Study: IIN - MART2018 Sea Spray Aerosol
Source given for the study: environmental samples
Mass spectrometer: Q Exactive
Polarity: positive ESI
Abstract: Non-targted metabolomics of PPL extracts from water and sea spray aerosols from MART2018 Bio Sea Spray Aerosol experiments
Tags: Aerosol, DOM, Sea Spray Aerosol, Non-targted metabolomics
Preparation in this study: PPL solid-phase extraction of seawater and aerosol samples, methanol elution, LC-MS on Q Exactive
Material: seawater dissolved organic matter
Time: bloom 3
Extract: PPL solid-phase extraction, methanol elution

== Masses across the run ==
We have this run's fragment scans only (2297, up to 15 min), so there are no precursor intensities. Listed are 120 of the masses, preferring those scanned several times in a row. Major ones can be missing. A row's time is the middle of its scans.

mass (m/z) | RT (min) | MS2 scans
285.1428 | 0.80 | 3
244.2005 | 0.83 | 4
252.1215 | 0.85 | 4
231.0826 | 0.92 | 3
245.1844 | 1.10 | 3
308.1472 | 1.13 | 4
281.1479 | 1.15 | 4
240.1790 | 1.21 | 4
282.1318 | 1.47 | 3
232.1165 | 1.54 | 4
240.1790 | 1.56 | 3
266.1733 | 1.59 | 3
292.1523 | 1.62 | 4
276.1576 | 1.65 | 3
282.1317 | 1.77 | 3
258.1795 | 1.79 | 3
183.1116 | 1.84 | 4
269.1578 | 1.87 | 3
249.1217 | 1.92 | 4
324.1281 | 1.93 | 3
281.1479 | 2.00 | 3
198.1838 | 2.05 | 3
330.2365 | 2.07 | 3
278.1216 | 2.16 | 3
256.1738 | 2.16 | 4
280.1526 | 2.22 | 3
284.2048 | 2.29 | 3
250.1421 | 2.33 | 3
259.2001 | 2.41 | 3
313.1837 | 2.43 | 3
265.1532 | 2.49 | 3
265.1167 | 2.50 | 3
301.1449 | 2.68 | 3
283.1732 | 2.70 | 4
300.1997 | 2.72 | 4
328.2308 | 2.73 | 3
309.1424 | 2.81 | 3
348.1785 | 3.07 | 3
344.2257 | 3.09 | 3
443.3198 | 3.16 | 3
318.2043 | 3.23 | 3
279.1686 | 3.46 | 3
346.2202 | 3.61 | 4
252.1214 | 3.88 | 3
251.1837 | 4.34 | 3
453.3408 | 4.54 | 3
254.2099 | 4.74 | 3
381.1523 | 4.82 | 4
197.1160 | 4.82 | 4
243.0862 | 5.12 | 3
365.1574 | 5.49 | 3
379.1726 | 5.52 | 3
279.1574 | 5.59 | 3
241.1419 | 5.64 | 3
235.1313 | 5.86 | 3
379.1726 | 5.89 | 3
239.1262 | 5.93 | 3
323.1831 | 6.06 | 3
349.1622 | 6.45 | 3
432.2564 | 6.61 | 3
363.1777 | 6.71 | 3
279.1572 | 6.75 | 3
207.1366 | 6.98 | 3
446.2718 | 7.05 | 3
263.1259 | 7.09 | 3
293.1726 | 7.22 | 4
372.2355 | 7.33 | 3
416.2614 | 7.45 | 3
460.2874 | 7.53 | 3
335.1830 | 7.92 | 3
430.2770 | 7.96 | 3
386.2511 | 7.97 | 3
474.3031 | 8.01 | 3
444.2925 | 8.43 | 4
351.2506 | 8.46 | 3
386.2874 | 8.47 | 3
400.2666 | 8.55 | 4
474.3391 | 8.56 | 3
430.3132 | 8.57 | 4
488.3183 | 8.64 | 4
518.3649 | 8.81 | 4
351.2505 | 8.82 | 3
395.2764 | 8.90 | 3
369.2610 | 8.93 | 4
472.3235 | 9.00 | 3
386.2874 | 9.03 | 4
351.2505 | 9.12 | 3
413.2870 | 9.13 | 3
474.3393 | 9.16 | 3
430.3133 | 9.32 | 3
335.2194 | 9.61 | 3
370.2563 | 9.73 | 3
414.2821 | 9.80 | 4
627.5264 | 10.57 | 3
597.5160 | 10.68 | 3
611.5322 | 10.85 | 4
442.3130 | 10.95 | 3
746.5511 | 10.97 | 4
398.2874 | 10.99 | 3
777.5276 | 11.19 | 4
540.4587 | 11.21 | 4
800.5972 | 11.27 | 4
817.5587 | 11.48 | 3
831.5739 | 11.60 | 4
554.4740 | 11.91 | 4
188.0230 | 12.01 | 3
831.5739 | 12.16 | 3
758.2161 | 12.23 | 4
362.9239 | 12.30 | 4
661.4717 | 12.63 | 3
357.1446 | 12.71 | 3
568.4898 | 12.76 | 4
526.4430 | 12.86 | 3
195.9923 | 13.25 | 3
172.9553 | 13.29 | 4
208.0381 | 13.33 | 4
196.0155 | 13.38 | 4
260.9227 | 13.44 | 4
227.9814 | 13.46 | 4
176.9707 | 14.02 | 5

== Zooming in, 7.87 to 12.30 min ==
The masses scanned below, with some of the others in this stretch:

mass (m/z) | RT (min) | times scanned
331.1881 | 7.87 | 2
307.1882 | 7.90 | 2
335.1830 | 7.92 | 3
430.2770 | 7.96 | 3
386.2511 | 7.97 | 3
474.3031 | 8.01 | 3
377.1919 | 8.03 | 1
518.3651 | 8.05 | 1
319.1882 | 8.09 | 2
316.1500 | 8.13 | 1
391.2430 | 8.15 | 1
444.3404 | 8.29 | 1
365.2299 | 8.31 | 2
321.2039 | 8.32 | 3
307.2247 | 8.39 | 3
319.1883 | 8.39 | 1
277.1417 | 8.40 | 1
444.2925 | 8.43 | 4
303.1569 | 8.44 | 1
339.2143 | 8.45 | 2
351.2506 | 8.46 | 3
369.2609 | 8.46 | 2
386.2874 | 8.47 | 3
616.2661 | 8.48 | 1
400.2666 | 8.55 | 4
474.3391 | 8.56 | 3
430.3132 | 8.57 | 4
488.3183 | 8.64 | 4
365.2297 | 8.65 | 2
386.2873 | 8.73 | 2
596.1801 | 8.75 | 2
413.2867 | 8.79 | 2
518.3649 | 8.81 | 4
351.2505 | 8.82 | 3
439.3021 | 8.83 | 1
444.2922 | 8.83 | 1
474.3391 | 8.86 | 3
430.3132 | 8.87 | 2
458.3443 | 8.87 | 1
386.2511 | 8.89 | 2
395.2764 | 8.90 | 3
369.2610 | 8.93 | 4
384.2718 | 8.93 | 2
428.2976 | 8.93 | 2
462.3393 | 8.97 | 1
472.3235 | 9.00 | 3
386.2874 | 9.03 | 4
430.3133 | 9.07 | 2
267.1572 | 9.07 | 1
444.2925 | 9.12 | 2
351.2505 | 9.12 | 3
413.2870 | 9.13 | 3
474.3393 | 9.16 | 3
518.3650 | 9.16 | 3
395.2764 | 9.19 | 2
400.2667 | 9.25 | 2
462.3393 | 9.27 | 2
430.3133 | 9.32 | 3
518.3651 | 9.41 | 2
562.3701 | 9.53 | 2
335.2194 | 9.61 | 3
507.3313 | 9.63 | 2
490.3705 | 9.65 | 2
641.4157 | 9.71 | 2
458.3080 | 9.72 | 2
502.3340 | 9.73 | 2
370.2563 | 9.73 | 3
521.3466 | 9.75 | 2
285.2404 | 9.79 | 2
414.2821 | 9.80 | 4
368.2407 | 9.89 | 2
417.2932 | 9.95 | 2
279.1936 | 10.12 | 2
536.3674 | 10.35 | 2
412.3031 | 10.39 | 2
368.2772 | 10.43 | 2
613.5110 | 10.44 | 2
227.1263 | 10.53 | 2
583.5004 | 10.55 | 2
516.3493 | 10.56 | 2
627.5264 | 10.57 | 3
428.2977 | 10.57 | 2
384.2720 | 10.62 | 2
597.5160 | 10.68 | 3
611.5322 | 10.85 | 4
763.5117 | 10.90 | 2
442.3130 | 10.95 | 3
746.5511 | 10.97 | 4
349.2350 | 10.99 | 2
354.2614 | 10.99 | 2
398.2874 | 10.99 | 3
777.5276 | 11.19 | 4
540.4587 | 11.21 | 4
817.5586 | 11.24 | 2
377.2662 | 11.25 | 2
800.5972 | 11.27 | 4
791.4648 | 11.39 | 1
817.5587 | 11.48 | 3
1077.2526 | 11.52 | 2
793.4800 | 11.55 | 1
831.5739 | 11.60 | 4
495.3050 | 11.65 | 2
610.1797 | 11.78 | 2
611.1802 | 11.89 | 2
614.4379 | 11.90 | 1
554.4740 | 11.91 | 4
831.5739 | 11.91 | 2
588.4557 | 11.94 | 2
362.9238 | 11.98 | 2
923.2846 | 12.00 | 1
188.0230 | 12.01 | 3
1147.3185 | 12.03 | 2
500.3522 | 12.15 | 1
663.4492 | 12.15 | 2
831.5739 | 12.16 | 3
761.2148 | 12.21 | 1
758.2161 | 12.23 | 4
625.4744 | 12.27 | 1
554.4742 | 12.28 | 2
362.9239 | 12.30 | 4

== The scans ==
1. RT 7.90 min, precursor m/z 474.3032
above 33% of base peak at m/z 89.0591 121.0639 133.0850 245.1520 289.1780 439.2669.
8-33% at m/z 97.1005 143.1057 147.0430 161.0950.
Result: C24H44NO8+; most likely C24H40O8 as [M+NH4]+. No structure assigned.
Peak assignments:
  439.2669 C24H39O7+ loss of H2O + NH3
  245.1520 C16H21O2+
  161.0950 C11H13O+
  147.0430 C9H7O2+
  143.1057 C8H15O2+
  133.0850 C6H13O3+
  121.0639 C8H9O+
  97.1005 C7H13+
  89.0591 C4H9O2+

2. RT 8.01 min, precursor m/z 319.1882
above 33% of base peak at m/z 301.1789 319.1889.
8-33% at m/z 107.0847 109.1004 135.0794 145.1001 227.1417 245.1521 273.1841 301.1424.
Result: Ion formula C19H27O4+; adduct and structure open.
Peak assignments:
  319.1889 C19H27O4+ (precursor)
  273.1841 C18H25O2+ loss of CH2O2
  245.1521 C16H21O2+ loss of C3H6O2
  227.1417 C16H19O+ loss of C3H8O3
  145.1001 C11H13+
  135.0794 C9H11O+
  109.1004 C8H13+
  107.0847 C8H11+

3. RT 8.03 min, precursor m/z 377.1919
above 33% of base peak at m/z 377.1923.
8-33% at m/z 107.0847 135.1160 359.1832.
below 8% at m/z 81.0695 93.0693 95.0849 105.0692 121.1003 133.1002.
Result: C21H29O6+; most likely C21H28O6 as [M+H]+. No structure assigned.
Peak assignments:
  377.1923 C21H29O6+ (precursor)
  359.1832 C21H27O5+ loss of H2O
  135.1160 C10H15+
  133.1002 C10H13+
  121.1003 C9H13+
  107.0847 C8H11+
  105.0692 C8H9+
  95.0849 C7H11+
  93.0693 C7H9+
  81.0695 C6H9+

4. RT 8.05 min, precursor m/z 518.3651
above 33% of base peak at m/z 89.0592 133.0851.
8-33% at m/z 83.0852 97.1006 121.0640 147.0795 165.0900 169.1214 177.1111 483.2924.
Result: C27H52NO8+; most likely C27H48O8 as [M+NH4]+. No structure assigned.
Peak assignments:
  169.1214 C10H17O2+
  165.0900 C10H13O2+
  147.0795 C10H11O+
  121.0640 C8H9O+
  97.1006 C7H13+
  83.0852 C6H11+

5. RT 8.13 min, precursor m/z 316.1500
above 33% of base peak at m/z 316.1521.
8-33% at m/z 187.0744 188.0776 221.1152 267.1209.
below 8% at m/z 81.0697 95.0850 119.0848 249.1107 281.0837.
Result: Small ions: 119.0848 C9H11+, 95.0850 C7H11+, 81.0697 C6H9+. No formula scored well. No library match.

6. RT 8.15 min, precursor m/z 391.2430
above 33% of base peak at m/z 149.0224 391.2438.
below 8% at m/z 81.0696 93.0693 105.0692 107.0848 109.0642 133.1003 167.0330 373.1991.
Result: Best ion formula, uncertain: C21H36NaO5+.
Peak assignments:
  391.2438 C21H36NaO5+ (precursor)
  167.0330 C8H7O4+
  149.0224 C8H5O3+
  133.1003 C10H13+
  109.0642 C7H9O+
  107.0848 C8H11+
  105.0692 C8H9+
  93.0693 C7H9+
  81.0696 C6H9+

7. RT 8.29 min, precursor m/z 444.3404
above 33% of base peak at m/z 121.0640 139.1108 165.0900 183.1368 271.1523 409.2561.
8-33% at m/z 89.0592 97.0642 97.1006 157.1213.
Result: Small ions: 165.0900 C10H13O2+, 157.1213 C9H17O2+, 139.1108 C9H15O+, 121.0640 C8H9O+, 97.1006 C7H13+, 97.0642 C6H9O+, 89.0592 C4H9O2+. Often a marker: 89.0592 (polyethylene glycol unit); isomers are possible. No formula scored well. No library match.

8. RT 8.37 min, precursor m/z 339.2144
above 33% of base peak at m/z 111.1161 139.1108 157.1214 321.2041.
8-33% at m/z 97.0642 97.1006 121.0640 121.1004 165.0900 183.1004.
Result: Ion formula C19H31O5+; adduct and structure open.
Peak assignments:
  321.2041 C19H29O4+ loss of H2O
  183.1004 C10H15O3+
  165.0900 C10H13O2+
  157.1214 C9H17O2+
  139.1108 C9H15O+
  121.1004 C9H13+
  121.0640 C8H9O+
  111.1161 C8H15+
  97.1006 C7H13+
  97.0642 C6H9O+

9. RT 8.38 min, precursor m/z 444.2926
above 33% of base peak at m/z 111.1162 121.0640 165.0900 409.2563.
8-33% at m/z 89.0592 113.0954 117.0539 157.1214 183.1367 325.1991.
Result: C23H42NO7+; most likely C23H38O7 as [M+NH4]+. No structure assigned.
Peak assignments:
  409.2563 C23H37O6+ loss of H2O + NH3
  325.1991 C18H29O5+
  183.1367 C11H19O2+
  165.0900 C10H13O2+
  157.1214 C9H17O2+
  121.0640 C8H9O+
  117.0539 C5H9O3+
  113.0954 C7H13O+
  111.1162 C8H15+
  89.0592 C4H9O2+

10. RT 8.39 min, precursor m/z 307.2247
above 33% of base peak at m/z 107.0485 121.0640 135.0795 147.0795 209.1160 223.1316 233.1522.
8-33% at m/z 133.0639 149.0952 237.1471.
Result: Ion formula C19H31O3+; adduct and structure open.
Peak assignments:
  237.1471 C14H21O3+ loss of C5H10
  233.1522 C15H21O2+ loss of C4H10O
  223.1316 C13H19O3+ loss of C6H12
  209.1160 C12H17O3+ loss of C7H14
  149.0952 C10H13O+
  147.0795 C10H11O+
  135.0795 C9H11O+
  133.0639 C9H9O+
  121.0640 C8H9O+
  107.0485 C7H7O+

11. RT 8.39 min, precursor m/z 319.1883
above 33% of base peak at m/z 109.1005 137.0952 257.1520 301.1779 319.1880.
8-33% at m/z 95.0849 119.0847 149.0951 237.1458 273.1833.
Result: Ion formula C19H27O4+; adduct and structure open.
Peak assignments:
  319.1880 C19H27O4+ (precursor)
  301.1779 C19H25O3+ loss of H2O
  273.1833 C18H25O2+ loss of CH2O2
  257.1520 C17H21O2+ loss of C2H6O2
  149.0951 C10H13O+
  137.0952 C9H13O+
  119.0847 C9H11+
  109.1005 C8H13+
  95.0849 C7H11+

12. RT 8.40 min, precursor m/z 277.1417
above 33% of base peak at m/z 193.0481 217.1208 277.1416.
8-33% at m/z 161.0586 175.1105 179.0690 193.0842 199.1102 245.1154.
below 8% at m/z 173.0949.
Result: Ion formula C16H21O4+; adduct and structure open.
Peak assignments:
  277.1416 C16H21O4+ (precursor)
  245.1154 C15H17O3+ loss of CH4O
  217.1208 C14H17O2+ loss of C2H4O2
  199.1102 C14H15O+ loss of C2H6O3
  193.0842 C11H13O3+ loss of C5H8O
  193.0481 C10H9O4+ loss of C6H12
  179.0690 C10H11O3+ loss of C6H10O
  175.1105 C12H15O+
  173.0949 C12H13O+
  161.0586 C10H9O2+

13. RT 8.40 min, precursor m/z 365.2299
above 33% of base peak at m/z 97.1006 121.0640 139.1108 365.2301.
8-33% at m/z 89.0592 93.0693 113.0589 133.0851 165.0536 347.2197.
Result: Ion formula C21H33O5+; adduct and structure open.
Peak assignments:
  365.2301 C21H33O5+ (precursor)
  347.2197 C21H31O4+ loss of H2O
  165.0536 C9H9O3+
  139.1108 C9H15O+
  121.0640 C8H9O+
  113.0589 C6H9O2+
  97.1006 C7H13+
  93.0693 C7H9+

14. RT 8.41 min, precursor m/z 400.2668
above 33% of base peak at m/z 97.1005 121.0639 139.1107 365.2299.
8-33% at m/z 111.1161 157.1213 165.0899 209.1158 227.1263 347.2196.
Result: C21H38NO6+; most likely C21H34O6 as [M+NH4]+. No structure assigned.
Peak assignments:
  365.2299 C21H33O5+ loss of H2O + NH3
  347.2196 C21H31O4+ loss of 2 H2O + NH3
  227.1263 C12H19O4+
  209.1158 C12H17O3+
  165.0899 C10H13O2+
  157.1213 C9H17O2+
  139.1107 C9H15O+
  121.0639 C8H9O+
  111.1161 C8H15+
  97.1005 C7H13+

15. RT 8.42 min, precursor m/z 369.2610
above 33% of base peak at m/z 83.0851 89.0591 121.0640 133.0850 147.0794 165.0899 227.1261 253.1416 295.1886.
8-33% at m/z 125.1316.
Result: Ion formula C21H37O5+; adduct and structure open.
Peak assignments:
  295.1886 C17H27O4+ loss of C4H10O
  253.1416 C14H21O4+
  227.1261 C12H19O4+
  165.0899 C10H13O2+
  147.0794 C10H11O+
  125.1316 C9H17+
  121.0640 C8H9O+
  83.0851 C6H11+

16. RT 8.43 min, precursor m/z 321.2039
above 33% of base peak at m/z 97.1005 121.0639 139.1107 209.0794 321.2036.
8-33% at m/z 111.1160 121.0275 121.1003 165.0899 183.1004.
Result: Ion formula C19H29O4+; adduct and structure open.
Peak assignments:
  321.2036 C19H29O4+ (precursor)
  209.0794 C11H13O4+
  183.1004 C10H15O3+
  165.0899 C10H13O2+
  139.1107 C9H15O+
  121.1003 C9H13+
  121.0639 C8H9O+
  121.0275 C7H5O2+
  111.1160 C8H15+
  97.1005 C7H13+

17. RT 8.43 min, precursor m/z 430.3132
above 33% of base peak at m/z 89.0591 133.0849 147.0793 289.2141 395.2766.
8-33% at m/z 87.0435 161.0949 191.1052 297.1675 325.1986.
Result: C23H44NO6+; most likely C23H40O6 as [M+NH4]+. No structure assigned.
Peak assignments:
  395.2766 C23H39O5+ loss of H2O + NH3
  191.1052 C12H15O2+
  161.0949 C11H13O+
  147.0793 C10H11O+
  87.0435 C4H7O2+

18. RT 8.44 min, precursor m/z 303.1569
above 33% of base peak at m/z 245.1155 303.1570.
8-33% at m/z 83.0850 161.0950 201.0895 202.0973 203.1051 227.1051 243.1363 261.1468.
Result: Ion formula C18H23O4+; adduct and structure open.
Peak assignments:
  303.1570 C18H23O4+ (precursor)
  261.1468 C16H21O3+ loss of C2H2O
  245.1155 C15H17O3+ loss of C3H6O
  243.1363 C16H19O2+ loss of C2H4O2
  227.1051 C15H15O2+ loss of C3H8O2
  203.1051 C13H15O2+
  202.0973 C13H14O2+•
  201.0895 C13H13O2+
  161.0950 C11H13O+
  83.0850 C6H11+

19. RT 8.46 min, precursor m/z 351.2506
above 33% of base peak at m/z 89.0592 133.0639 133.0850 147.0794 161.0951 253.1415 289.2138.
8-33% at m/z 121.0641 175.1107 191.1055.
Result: Ion formula C21H35O4+; adduct and structure open.
Peak assignments:
  289.2138 C19H29O2+ loss of C2H6O2
  253.1415 C14H21O4+ loss of C7H14
  191.1055 C12H15O2+
  175.1107 C12H15O+
  161.0951 C11H13O+
  147.0794 C10H11O+
  133.0639 C9H9O+
  121.0641 C8H9O+

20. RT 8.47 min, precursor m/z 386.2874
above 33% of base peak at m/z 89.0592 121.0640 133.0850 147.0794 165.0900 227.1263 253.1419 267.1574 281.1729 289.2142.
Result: C21H40NO5+; most likely C21H36O5 as [M+NH4]+. No structure assigned.
Peak assignments:
  289.2142 C19H29O2+
  227.1263 C12H19O4+
  165.0900 C10H13O2+
  147.0794 C10H11O+
  121.0640 C8H9O+

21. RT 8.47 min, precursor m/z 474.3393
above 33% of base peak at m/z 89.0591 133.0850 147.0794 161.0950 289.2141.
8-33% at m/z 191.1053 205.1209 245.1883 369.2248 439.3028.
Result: C25H48NO7+; most likely C25H44O7 as [M+NH4]+. No structure assigned.
Peak assignments:
  439.3028 C25H43O6+ loss of H2O + NH3
  245.1883 C17H25O+
  205.1209 C13H17O2+
  191.1053 C12H15O2+
  161.0950 C11H13O+
  147.0794 C10H11O+

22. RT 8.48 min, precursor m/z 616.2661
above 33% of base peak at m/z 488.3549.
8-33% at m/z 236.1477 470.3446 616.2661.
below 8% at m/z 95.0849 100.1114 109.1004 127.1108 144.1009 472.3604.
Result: Small ions: 144.1009 C7H14NO2+, 100.1114 C6H14N+. No formula scored well. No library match.

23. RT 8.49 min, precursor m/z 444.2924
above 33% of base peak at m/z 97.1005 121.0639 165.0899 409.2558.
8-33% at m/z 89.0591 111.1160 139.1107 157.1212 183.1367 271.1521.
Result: C23H42NO7+; most likely C23H38O7 as [M+NH4]+. No structure assigned.
Peak assignments:
  409.2558 C23H37O6+ loss of H2O + NH3
  271.1521 C14H23O5+
  183.1367 C11H19O2+
  165.0899 C10H13O2+
  157.1212 C9H17O2+
  139.1107 C9H15O+
  121.0639 C8H9O+
  111.1160 C8H15+
  97.1005 C7H13+
  89.0591 C4H9O2+

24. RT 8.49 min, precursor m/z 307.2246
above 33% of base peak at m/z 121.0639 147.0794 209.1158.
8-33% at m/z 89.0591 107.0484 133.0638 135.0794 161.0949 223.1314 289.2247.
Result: Ion formula C19H31O3+; adduct and structure open.
Peak assignments:
  223.1314 C13H19O3+ loss of C6H12
  209.1158 C12H17O3+ loss of C7H14
  161.0949 C11H13O+
  147.0794 C10H11O+
  135.0794 C9H11O+
  133.0638 C9H9O+
  121.0639 C8H9O+
  107.0484 C7H7O+

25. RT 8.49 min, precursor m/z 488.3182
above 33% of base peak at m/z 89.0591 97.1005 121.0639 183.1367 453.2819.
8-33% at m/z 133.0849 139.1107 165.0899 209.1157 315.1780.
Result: C25H46NO8+; most likely C25H42O8 as [M+NH4]+. No structure assigned.
Peak assignments:
  453.2819 C25H41O7+ loss of H2O + NH3
  315.1780 C16H27O6+
  209.1157 C12H17O3+
  183.1367 C11H19O2+
  165.0899 C10H13O2+
  139.1107 C9H15O+
  133.0849 C6H13O3+
  121.0639 C8H9O+
  97.1005 C7H13+
  89.0591 C4H9O2+

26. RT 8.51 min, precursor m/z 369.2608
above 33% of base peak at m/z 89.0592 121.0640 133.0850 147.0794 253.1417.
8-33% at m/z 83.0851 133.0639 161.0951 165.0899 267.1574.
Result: Comes out with scan 20, and together they fit one molecule, C21H36O5, as [M+NH4]+ there and [M+H]+ here. That would make the ion C21H37O5+.
Peak assignments:
  267.1574 C15H23O4+
  253.1417 C14H21O4+
  165.0899 C10H13O2+
  161.0951 C11H13O+
  147.0794 C10H11O+
  133.0639 C9H9O+
  121.0640 C8H9O+
  83.0851 C6H11+

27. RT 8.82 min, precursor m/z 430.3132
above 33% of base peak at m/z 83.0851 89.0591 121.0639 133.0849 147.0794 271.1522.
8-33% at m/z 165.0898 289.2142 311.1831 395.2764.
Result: C23H44NO6+; most likely C23H40O6 as [M+NH4]+. No structure assigned.
Peak assignments:
  395.2764 C23H39O5+ loss of H2O + NH3
  271.1522 C14H23O5+
  165.0898 C10H13O2+
  147.0794 C10H11O+
  121.0639 C8H9O+
  83.0851 C6H11+

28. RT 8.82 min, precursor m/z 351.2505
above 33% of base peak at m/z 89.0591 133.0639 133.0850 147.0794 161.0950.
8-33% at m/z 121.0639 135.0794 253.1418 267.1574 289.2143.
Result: Ion formula C21H35O4+; adduct and structure open.
Peak assignments:
  289.2143 C19H29O2+ loss of C2H6O2
  267.1574 C15H23O4+ loss of C6H12
  253.1418 C14H21O4+ loss of C7H14
  161.0950 C11H13O+
  147.0794 C10H11O+
  135.0794 C9H11O+
  133.0639 C9H9O+
  121.0639 C8H9O+

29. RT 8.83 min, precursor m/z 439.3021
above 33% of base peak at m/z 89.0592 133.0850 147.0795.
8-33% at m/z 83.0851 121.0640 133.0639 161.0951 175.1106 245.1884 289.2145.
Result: C25H43O6+; most likely C25H42O6 as [M+H]+. No structure assigned.
Peak assignments:
  289.2145 C19H29O2+
  245.1884 C17H25O+
  175.1106 C12H15O+
  161.0951 C11H13O+
  147.0795 C10H11O+
  133.0639 C9H9O+
  121.0640 C8H9O+
  83.0851 C6H11+

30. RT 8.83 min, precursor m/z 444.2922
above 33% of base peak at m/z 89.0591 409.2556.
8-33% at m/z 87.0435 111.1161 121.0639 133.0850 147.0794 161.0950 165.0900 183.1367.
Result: C23H42NO7+; most likely C23H38O7 as [M+NH4]+. No structure assigned.
Peak assignments:
  409.2556 C23H37O6+ loss of H2O + NH3
  183.1367 C11H19O2+
  165.0900 C10H13O2+
  161.0950 C11H13O+
  147.0794 C10H11O+
  133.0850 C6H13O3+
  121.0639 C8H9O+
  111.1161 C8H15+
  89.0591 C4H9O2+
  87.0435 C4H7O2+

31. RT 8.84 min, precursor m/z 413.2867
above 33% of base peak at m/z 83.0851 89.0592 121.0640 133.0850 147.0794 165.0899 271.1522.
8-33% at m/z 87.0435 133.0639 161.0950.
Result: Comes out with scan 27, and the two masses fit one molecule, C23H40O6, as [M+NH4]+ there and [M+H]+ here. That would make the ion C23H41O6+.
Peak assignments:
  271.1522 C14H23O5+
  165.0899 C10H13O2+
  161.0950 C11H13O+
  147.0794 C10H11O+
  133.0639 C9H9O+
  121.0640 C8H9O+
  87.0435 C4H7O2+
  83.0851 C6H11+

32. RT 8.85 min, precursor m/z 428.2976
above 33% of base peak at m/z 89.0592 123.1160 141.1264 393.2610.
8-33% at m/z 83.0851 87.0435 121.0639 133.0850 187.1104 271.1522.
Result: Ion formula C23H42NO6+; adduct and structure open.
Peak assignments:
  393.2610 C23H37O5+ loss of H2O + NH3
  271.1522 C14H23O5+
  187.1104 C13H15O+
  141.1264 C9H17O+
  123.1160 C9H15+
  121.0639 C8H9O+
  87.0435 C4H7O2+
  83.0851 C6H11+

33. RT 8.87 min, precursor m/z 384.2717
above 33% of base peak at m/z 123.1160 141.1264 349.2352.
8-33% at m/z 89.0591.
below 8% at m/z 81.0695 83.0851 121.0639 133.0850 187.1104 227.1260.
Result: Ion formula C21H38NO5+; adduct and structure open.
Peak assignments:
  349.2352 C21H33O4+ loss of H2O + NH3
  227.1260 C12H19O4+
  187.1104 C13H15O+
  141.1264 C9H17O+
  123.1160 C9H15+
  121.0639 C8H9O+
  83.0851 C6H11+
  81.0695 C6H9+

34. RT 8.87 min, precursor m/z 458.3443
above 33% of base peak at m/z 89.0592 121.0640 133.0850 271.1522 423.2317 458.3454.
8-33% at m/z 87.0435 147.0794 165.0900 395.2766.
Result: C25H48NO6+; most likely C25H44O6 as [M+NH4]+. No structure assigned.
Peak assignments:
  458.3454 C25H48NO6+ (precursor)
  395.2766 C23H39O5+
  271.1522 C14H23O5+
  165.0900 C10H13O2+
  147.0794 C10H11O+
  121.0640 C8H9O+
  87.0435 C4H7O2+

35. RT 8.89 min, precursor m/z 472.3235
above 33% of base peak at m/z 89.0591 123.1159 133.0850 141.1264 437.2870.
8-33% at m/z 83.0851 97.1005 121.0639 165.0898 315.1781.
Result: C25H46NO7+; most likely C25H42O7 as [M+NH4]+. No structure assigned.
Peak assignments:
  437.2870 C25H41O6+ loss of H2O + NH3
  315.1781 C16H27O6+
  165.0898 C10H13O2+
  141.1264 C9H17O+
  123.1159 C9H15+
  121.0639 C8H9O+
  97.1005 C7H13+
  83.0851 C6H11+

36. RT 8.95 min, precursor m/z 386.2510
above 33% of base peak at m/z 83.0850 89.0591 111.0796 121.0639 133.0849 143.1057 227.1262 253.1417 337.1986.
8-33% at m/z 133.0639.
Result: C20H36NO6+; most likely C20H32O6 as [M+NH4]+. No structure assigned.
Peak assignments:
  337.1986 C19H29O5+
  253.1417 C14H21O4+
  227.1262 C12H19O4+
  143.1057 C8H15O2+
  133.0849 C6H13O3+
  133.0639 C9H9O+
  121.0639 C8H9O+
  111.0796 C7H11O+
  89.0591 C4H9O2+
  83.0850 C6H11+

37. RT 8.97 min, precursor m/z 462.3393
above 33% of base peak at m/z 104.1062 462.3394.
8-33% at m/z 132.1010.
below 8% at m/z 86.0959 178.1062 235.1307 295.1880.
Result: Ion formula C24H48NO7+; adduct and structure open.
Peak assignments:
  462.3394 C24H48NO7+ (precursor)
  178.1062 C7H16NO4+
  132.1010 C6H14NO2+
  104.1062 C5H14NO+

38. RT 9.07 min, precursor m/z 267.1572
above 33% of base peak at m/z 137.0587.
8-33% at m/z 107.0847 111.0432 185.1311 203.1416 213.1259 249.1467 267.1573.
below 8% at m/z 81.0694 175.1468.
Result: Ion formula C15H23O4+; adduct and structure open.
Peak assignments:
  267.1573 C15H23O4+ (precursor)
  249.1467 C15H21O3+ loss of H2O
  213.1259 C15H17O+ loss of 3 H2O
  203.1416 C14H19O+ loss of CH2O2 + H2O
  185.1311 C14H17+
  175.1468 C13H19+ loss of C2H4O4
  137.0587 C8H9O2+
  111.0432 C6H7O2+
  107.0847 C8H11+
  81.0694 C6H9+

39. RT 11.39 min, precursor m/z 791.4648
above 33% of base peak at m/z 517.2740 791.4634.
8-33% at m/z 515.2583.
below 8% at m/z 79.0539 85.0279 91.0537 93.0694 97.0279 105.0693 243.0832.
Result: Small ions: 105.0693 C8H9+, 97.0279 C5H5O2+, 93.0694 C7H9+, 91.0537 C7H7+, 85.0279 C4H5O2+, 79.0539 C6H7+. No formula scored well. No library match.

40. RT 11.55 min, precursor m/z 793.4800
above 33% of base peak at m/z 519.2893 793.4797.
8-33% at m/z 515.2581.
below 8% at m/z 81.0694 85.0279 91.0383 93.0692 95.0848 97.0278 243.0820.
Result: Small ions: 97.0278 C5H5O2+, 95.0848 C7H11+, 93.0692 C7H9+, 91.0383 C3H7O3+, 85.0279 C4H5O2+, 81.0694 C6H9+. No formula scored well. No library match.

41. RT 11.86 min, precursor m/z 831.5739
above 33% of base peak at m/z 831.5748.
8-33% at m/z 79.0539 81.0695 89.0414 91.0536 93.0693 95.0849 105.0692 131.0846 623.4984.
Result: Small ions: 131.0846 C10H11+, 105.0692 C8H9+, 95.0849 C7H11+, 93.0693 C7H9+, 91.0536 C7H7+, 81.0695 C6H9+, 79.0539 C6H7+. Often a marker: 91.0536 (benzyl or tropylium); isomers are possible. No formula scored well. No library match.

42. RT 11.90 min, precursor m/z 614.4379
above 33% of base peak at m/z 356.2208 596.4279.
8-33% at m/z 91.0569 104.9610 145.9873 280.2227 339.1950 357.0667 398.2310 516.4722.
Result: Best ion formula, uncertain: C32H65NNaO6S+.
Peak assignments:
  596.4279 C32H63NNaO5S+ loss of H2O
  516.4722 C32H63NNaO2+ loss of H2O4S
  398.2310 C19H37NNaO4S+
  356.2208 C17H35NNaO3S+
  339.1950 C17H32NaO3S+
  280.2227 C15H31NNaO2+
  145.9873 C2H5NNaO3S+
  104.9610 H2NaO3S+
  91.0569 C4H11S+
Ranked candidates for C32H65NO6S [M+Na]+:
  0.19 CC(C)CCCCCCCCCCCC(O)C(CS(=O)(=O)O)NC(=O)C(O)CCCCCCCCCCC(C)C
  0.81 something else

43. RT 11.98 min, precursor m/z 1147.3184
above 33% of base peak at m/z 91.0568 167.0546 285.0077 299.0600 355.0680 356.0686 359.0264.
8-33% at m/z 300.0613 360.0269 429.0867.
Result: Likely siloxane background ion.

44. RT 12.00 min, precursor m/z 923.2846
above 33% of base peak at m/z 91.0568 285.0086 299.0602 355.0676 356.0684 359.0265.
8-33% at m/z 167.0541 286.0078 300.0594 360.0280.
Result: Likely siloxane background ion.

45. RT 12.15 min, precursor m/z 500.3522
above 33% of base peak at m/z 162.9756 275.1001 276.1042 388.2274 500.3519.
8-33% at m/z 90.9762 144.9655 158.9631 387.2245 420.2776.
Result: C26H53NaO5P+; most likely C26H53O5P as [M+Na]+. No structure assigned. What was isolated is the M+1 isotope of that ion.

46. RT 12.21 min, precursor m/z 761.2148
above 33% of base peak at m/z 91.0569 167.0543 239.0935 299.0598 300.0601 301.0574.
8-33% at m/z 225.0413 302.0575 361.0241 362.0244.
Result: No formula scored well. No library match.

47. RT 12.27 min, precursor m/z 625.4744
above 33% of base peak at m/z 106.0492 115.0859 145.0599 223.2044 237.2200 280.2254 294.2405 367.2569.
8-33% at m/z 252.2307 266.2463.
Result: C35H65N2O7+; most likely C35H64N2O7 as [M+H]+. No structure assigned. Class: Carboxylic acids and derivatives.
Peak assignments:
  367.2569 C20H35N2O4+
  294.2405 C18H32NO2+
  280.2254 C17H30NO2+
  266.2463 C17H32NO+
  252.2307 C16H30NO+
  237.2200 C16H29O+
  223.2044 C15H27O+
  145.0599 C5H9N2O3+
  115.0859 C5H11N2O+
  106.0492 C3H8NO3+
Ranked candidates for C35H64N2O7 [M+H]+:
  0.06 CC(C)CCCCCCCC=CCCC(=O)OC(CCCCCCCCCC(C)C)CC(=O)NCC(=O)NC(CO)C(=O)O (in silico)
  0.05 CCCCCC=CCCCCCCCC(=O)OC(CCCCCCC)CCCCCCC(=O)NCC(=O)NC(CO)C(=O)O
  0.89 something else

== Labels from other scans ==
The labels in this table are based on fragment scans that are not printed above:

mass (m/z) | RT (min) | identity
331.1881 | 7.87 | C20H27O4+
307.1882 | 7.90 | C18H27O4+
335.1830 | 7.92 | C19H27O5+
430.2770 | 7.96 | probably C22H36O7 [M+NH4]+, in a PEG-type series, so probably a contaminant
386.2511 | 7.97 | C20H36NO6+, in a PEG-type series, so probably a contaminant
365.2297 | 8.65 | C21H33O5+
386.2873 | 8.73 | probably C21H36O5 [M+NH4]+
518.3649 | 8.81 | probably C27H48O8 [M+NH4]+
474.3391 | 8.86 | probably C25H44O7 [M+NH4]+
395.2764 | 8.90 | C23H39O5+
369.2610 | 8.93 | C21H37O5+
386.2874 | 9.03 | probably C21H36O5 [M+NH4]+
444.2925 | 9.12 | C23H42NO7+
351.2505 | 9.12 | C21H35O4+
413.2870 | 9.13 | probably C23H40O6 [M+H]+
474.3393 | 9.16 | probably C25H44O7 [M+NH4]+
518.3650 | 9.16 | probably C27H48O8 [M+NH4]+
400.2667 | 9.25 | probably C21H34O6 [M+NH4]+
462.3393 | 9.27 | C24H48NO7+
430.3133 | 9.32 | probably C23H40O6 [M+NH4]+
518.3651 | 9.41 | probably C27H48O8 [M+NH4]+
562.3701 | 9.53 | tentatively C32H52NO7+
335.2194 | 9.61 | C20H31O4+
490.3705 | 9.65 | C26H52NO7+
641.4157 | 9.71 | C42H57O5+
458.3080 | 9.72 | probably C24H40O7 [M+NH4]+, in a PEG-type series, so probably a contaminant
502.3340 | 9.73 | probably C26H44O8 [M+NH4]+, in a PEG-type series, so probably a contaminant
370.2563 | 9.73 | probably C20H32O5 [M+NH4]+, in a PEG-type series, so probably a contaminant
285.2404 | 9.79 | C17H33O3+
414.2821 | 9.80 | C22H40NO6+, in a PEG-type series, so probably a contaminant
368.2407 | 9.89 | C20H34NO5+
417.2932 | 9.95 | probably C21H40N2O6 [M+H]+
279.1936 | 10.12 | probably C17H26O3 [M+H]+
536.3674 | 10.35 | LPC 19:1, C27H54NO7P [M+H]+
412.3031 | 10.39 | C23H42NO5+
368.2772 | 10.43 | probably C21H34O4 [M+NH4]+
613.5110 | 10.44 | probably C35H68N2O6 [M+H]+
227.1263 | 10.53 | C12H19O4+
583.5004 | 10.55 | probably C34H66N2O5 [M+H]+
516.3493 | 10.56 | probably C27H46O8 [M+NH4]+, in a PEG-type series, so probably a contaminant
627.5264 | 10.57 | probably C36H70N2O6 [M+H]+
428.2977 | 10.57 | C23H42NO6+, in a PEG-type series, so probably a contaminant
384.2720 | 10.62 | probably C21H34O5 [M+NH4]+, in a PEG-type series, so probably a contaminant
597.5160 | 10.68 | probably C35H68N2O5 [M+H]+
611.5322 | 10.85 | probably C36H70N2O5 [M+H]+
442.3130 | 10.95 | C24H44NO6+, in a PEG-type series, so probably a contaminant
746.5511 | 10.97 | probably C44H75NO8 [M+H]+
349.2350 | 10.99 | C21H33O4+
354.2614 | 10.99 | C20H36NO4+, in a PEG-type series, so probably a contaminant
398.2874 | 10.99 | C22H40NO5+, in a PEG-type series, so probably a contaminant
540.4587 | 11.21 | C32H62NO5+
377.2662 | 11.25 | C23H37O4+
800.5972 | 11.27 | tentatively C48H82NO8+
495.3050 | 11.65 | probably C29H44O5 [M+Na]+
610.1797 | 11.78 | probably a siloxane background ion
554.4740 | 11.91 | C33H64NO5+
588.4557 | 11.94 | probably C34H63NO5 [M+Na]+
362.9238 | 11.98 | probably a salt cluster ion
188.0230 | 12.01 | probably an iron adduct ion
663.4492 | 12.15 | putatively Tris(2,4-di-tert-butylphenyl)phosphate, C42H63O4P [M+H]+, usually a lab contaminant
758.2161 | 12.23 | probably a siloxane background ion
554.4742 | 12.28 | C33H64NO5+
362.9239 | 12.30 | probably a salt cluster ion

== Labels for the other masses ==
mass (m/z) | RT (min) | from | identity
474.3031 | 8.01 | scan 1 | probably C24H40O8 [M+NH4]+, in a PEG-type series, so probably a contaminant
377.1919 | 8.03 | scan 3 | probably C21H28O6 [M+H]+
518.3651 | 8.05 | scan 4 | probably C27H48O8 [M+NH4]+
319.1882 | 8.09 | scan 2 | C19H27O4+
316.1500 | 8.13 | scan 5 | unknown
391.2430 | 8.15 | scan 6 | tentatively C21H36NaO5+
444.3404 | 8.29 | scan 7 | unknown
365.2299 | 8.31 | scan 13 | C21H33O5+
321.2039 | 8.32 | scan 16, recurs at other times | C19H29O4+ (perhaps background, or a peak's tail)
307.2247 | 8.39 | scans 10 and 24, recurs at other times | C19H31O3+ (perhaps background, or a peak's tail)
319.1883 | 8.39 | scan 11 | C19H27O4+
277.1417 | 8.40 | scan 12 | C16H21O4+
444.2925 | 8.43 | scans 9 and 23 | probably C23H38O7 [M+NH4]+
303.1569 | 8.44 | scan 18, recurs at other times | C18H23O4+ (perhaps background, or a peak's tail)
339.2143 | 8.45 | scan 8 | C19H31O5+
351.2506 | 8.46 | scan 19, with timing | probably [M+H-H2O]+ of the molecule that gives 369.2609 (C21H36O5)
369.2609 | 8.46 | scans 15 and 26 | probably C21H36O5 [M+H]+
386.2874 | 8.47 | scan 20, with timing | probably [M+NH4]+ of the molecule that gives 369.2609 (C21H36O5)
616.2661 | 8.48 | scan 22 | unknown
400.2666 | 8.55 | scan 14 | probably C21H34O6 [M+NH4]+
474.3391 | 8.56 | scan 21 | probably C25H44O7 [M+NH4]+
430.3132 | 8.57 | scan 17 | probably C23H40O6 [M+NH4]+
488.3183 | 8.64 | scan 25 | probably C25H42O8 [M+NH4]+
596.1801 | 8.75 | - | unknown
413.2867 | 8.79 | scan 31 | probably C23H40O6 [M+H]+
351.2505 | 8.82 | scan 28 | C21H35O4+
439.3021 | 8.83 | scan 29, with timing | probably [M+H-H2O]+ of the molecule that gives 474.3391 (C25H44O7)
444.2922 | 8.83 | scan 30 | probably C23H38O7 [M+NH4]+
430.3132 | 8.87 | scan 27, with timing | probably [M+NH4]+ of the molecule that gives 413.2867 (C23H40O6)
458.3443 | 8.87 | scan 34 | probably C25H44O6 [M+NH4]+
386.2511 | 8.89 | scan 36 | probably C20H32O6 [M+NH4]+
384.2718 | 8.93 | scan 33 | C21H38NO5+
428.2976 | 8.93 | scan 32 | C23H42NO6+
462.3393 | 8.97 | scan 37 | C24H48NO7+
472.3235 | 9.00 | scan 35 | probably C25H42O7 [M+NH4]+
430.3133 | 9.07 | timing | probably [M+NH4]+ of the molecule that gives 413.2870 (C23H40O6)
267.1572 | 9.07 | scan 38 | C15H23O4+
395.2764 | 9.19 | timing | probably [M+H-H2O]+ of the molecule that gives 413.2870 (C23H40O6)
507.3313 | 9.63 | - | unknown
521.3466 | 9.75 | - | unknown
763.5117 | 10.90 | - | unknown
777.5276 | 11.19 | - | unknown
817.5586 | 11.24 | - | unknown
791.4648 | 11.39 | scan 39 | unknown
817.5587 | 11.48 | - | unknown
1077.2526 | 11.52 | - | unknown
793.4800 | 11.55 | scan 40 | unknown
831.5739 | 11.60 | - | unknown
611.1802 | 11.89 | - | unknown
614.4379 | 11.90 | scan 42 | tentatively C32H65NNaO6S+
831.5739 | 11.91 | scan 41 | unknown
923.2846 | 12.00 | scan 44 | probably a siloxane background ion
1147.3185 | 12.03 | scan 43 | probably a siloxane background ion
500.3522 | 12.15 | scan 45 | perhaps an isotope peak of C26H53NaO5P+
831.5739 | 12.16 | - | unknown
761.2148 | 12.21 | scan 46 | unknown
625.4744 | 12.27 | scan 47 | probably C35H64N2O7 [M+H]+

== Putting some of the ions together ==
- At 8.46 min, 3 masses probably come from one molecule, C21H36O5: 369.2609 [M+H]+, 386.2874 [M+NH4]+ and 351.2506 [M+H-H2O]+.
- At 8.79 min, 2 masses probably come from one molecule, C23H40O6: 413.2867 [M+H]+ and 430.3132 [M+NH4]+.
- At 8.86 min, 2 masses probably come from one molecule, C25H44O7: 474.3391 [M+NH4]+ and 439.3021 [M+H-H2O]+.
- At 9.13 min, 3 masses probably come from one molecule, C23H40O6: 413.2870 [M+H]+, 430.3133 [M+NH4]+ and 395.2764 [M+H-H2O]+.